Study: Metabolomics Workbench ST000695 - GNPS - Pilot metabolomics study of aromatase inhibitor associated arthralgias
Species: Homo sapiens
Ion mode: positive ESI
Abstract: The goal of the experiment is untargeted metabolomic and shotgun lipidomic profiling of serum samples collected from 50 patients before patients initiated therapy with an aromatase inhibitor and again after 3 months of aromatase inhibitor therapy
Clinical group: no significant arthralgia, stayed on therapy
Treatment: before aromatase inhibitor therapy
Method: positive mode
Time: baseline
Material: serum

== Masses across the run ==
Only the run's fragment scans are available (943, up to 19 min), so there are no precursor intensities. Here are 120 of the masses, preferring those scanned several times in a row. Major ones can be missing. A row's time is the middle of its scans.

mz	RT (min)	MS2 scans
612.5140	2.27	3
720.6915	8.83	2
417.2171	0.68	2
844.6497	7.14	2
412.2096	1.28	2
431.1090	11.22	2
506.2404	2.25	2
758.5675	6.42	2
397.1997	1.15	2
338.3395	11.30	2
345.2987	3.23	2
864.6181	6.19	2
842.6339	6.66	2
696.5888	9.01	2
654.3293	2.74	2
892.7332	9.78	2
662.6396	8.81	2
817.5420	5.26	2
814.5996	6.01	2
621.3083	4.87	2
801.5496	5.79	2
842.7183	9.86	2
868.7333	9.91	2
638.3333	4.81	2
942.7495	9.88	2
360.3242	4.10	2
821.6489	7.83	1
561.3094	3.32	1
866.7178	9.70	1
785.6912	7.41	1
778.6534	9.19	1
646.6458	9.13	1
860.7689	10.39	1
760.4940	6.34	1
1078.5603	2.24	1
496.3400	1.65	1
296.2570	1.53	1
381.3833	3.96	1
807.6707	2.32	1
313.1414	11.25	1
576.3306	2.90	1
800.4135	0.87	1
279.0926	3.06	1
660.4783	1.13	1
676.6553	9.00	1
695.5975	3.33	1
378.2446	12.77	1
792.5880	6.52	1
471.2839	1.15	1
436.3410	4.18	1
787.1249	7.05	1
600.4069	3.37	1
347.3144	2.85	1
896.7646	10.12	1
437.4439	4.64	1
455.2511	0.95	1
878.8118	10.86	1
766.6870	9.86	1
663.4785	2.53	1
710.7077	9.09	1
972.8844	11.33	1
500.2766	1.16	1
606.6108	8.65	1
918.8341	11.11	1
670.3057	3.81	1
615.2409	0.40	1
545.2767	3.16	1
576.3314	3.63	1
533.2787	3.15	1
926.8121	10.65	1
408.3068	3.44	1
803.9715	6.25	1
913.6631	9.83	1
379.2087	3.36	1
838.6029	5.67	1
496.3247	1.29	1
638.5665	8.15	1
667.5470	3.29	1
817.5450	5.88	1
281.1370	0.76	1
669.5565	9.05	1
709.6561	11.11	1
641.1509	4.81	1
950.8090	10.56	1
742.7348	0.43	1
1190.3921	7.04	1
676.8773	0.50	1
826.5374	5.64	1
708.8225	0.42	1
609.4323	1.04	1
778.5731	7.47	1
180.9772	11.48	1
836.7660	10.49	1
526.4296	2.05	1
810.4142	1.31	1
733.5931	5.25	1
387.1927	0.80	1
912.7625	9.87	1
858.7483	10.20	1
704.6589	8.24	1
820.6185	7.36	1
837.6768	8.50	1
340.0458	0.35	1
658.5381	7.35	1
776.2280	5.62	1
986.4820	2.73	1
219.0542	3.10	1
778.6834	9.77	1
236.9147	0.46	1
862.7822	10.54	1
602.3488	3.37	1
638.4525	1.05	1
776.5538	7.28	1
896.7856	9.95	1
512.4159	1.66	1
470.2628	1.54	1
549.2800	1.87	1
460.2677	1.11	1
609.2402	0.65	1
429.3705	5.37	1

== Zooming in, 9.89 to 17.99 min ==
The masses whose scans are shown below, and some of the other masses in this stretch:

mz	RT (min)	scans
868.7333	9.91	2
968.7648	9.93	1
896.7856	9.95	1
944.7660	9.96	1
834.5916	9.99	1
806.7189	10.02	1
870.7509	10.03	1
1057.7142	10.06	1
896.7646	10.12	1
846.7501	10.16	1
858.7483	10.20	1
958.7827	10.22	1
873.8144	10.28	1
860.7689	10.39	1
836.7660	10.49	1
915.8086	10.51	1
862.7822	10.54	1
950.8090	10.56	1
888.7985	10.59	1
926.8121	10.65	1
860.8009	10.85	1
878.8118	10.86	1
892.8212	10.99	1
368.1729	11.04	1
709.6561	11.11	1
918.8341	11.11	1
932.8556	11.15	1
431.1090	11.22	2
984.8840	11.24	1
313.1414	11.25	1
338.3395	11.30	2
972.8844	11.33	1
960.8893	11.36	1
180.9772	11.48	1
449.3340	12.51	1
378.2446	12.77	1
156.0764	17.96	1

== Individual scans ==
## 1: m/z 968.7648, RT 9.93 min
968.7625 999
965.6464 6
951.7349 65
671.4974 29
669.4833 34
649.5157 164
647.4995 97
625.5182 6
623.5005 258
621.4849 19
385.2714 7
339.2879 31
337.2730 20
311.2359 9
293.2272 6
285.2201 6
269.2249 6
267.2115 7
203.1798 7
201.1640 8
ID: Level 4: C63H102NO6+.
Assigned peaks:
m/z 968.7625 precursor
m/z 671.4974 C44H65NO4+•
m/z 649.5157 C43H69O4+
m/z 623.5005 C41H67O4+
m/z 621.4849 C41H65O4+
m/z 339.2879 C21H39O3+
m/z 337.2730 C21H37O3+

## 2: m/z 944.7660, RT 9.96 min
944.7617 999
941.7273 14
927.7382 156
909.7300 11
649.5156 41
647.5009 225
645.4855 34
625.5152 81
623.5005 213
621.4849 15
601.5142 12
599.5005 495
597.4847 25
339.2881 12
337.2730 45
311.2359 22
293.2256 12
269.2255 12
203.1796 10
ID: Level 4: C61H102NO6+.
Assigned peaks:
m/z 944.7617 precursor
m/z 649.5156 C43H69O4+
m/z 647.5009 C43H67O4+
m/z 645.4855 C43H65O4+
m/z 623.5005 C41H67O4+
m/z 599.5005 C39H67O4+
m/z 597.4847 C39H65O4+
m/z 337.2730 C21H37O3+
m/z 311.2359 C22H31O+

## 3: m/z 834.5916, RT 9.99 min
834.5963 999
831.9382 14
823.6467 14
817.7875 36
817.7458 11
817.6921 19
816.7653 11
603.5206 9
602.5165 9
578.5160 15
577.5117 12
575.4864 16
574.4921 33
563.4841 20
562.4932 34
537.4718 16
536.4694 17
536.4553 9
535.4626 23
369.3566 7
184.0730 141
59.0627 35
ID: [M+H]+ of PC 40:6, C48H84NO8P (rule-based lipid annotation).
Assigned peaks:
m/z 834.5963 precursor
m/z 602.5165 C38H68NO4+
m/z 578.5160 C36H68NO4+
m/z 562.4932 C32H69NO4P+
m/z 537.4718 C37H61O2+
m/z 536.4694 C33H62NO4+
m/z 184.0730 C5H15NO4P+

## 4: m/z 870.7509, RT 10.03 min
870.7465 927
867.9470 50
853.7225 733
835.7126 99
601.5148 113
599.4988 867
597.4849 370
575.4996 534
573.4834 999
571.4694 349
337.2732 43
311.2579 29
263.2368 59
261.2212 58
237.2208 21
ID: Formula only (level 4): ion C55H100NO6+; adduct uncertain.
Assigned peaks:
m/z 870.7465 precursor
m/z 597.4849 C39H65O4+
m/z 571.4694 C37H63O4+
m/z 337.2732 C21H37O3+
m/z 263.2368 C18H31O+
m/z 261.2212 C18H29O+

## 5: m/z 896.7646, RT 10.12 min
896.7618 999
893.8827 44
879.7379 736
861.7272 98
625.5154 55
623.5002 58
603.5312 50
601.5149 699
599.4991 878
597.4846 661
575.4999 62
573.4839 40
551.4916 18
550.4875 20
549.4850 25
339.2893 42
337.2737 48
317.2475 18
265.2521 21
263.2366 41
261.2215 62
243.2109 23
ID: The ion is best explained as C57H102NO6+.
Assigned peaks:
m/z 896.7618 precursor
m/z 623.5002 C41H67O4+
m/z 597.4846 C39H65O4+
m/z 339.2893 C21H39O3+
m/z 337.2737 C21H37O3+
m/z 263.2366 C18H31O+
m/z 261.2215 C18H29O+

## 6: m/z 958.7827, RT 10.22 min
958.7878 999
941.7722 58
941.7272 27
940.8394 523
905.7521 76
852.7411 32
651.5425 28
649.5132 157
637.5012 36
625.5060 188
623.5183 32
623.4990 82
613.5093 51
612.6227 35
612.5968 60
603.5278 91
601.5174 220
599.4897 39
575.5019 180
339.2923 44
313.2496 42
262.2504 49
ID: Tentative composition C62H104NO6+.

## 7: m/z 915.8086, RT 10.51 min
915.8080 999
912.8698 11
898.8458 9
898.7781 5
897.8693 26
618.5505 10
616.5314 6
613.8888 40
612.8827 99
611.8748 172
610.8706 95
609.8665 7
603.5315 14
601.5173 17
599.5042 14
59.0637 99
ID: Tentative composition C58H108NO6+. The selected precursor is its M+1 isotope peak.

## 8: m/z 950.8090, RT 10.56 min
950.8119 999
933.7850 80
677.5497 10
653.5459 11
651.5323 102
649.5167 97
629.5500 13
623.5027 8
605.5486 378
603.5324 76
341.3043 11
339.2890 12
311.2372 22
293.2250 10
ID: Ion formula C61H108NO6+; adduct and structure open. Confidence 0.99. Likely class: Glycerolipids.
Assigned peaks:
m/z 950.8119 precursor
m/z 651.5323 C43H71O4+
m/z 649.5167 C43H69O4+
m/z 605.5486 C39H73O4+
m/z 603.5324 C39H71O4+
m/z 311.2372 C22H31O+

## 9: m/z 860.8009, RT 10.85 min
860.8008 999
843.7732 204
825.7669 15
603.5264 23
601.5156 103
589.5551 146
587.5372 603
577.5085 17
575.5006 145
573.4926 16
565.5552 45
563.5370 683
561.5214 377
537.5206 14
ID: The ion is best explained as C55H106NO5+.
Assigned peaks:
m/z 860.8008 precursor
m/z 589.5551 C39H73O3+
m/z 587.5372 C39H71O3+
m/z 575.5006 C37H67O4+
m/z 565.5552 C37H73O3+
m/z 563.5370 C37H71O3+
m/z 561.5214 C37H69O3+

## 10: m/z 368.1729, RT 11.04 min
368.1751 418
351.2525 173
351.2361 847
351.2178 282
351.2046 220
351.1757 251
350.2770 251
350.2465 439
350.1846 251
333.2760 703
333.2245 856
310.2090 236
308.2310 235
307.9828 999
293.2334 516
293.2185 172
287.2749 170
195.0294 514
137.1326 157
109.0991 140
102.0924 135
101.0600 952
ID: Fragments with one fitting formula: 137.1326 C10H17+, 102.0924 C5H12NO+.

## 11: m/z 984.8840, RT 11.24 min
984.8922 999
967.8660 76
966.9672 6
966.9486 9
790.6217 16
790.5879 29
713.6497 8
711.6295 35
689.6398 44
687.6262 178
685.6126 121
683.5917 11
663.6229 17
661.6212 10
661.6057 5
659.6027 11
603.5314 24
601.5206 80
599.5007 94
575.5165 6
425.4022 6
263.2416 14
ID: Likely formula C63H114O6 ([M+NH4]+, ion C63H118NO6+). Confidence 0.97. Likely class: Glycerolipids.
Assigned peaks:
m/z 984.8922 precursor
m/z 967.8660 C63H115O6+ (loss of NH3)
m/z 713.6497 C47H85O4+
m/z 711.6295 C47H83O4+
m/z 687.6262 C45H83O4+
m/z 685.6126 C45H81O4+
m/z 659.6027 C43H79O4+
m/z 601.5206 C39H69O4+
m/z 599.5007 C39H67O4+

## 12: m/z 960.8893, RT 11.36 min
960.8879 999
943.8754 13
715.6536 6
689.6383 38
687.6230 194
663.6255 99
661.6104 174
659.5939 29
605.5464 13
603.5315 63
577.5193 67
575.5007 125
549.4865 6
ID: The ion is best explained as C61H118NO6+.
Assigned peaks:
m/z 960.8879 precursor
m/z 943.8754 C61H115O6+ (loss of NH3)
m/z 689.6383 C44H83NO4+•
m/z 687.6230 C44H81NO4+•
m/z 663.6255 C43H83O4+
m/z 661.6104 C43H81O4+
m/z 659.5939 C43H79O4+
m/z 603.5315 C39H71O4+
m/z 577.5193 C37H69O4+
m/z 575.5007 C37H67O4+

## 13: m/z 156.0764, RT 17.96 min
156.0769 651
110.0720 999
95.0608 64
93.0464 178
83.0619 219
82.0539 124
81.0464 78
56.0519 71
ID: Level 2: histidine | C6H9N3O2 | [M+H]+ | NC(Cc1c[nH]cn1)C(=O)O. Belongs to Organic acids and derivatives > Carboxylic acids and derivatives.
Assigned peaks:
m/z 156.0769 precursor
m/z 110.0720 C5H8N3+ histidine immonium
m/z 95.0608 C5H7N2+ (loss of CH3NO2)

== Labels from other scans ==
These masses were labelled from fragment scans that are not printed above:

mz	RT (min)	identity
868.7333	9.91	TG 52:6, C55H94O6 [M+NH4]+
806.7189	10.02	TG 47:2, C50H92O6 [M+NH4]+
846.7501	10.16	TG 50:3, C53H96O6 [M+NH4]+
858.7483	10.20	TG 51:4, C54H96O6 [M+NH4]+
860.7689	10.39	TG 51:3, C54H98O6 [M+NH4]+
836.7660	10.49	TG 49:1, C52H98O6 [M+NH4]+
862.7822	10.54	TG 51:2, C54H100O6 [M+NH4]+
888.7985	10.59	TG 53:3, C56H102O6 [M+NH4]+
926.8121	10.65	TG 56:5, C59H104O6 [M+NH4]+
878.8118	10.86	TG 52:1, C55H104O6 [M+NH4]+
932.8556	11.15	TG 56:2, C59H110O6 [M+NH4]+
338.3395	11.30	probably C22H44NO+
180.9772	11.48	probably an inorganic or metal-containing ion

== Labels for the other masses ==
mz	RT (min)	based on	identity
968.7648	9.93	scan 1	C63H102NO6+
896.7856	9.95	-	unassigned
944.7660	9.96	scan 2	C61H102NO6+
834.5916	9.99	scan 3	PC 40:6, C48H84NO8P [M+H]+
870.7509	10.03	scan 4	C55H100NO6+
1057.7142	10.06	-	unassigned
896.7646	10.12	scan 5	C57H102NO6+
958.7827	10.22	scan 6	tentatively C62H104NO6+
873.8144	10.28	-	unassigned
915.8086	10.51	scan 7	perhaps an isotope peak of C58H108NO6+
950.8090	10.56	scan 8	C61H108NO6+
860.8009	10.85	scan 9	C55H106NO5+
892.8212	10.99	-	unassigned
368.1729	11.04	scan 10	unassigned
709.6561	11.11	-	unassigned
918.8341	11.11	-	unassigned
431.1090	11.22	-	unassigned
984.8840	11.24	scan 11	probably C63H114O6 [M+NH4]+
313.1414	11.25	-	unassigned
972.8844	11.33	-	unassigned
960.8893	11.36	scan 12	C61H118NO6+
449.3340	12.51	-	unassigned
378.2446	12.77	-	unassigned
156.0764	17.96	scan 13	putatively histidine, C6H9N3O2 [M+H]+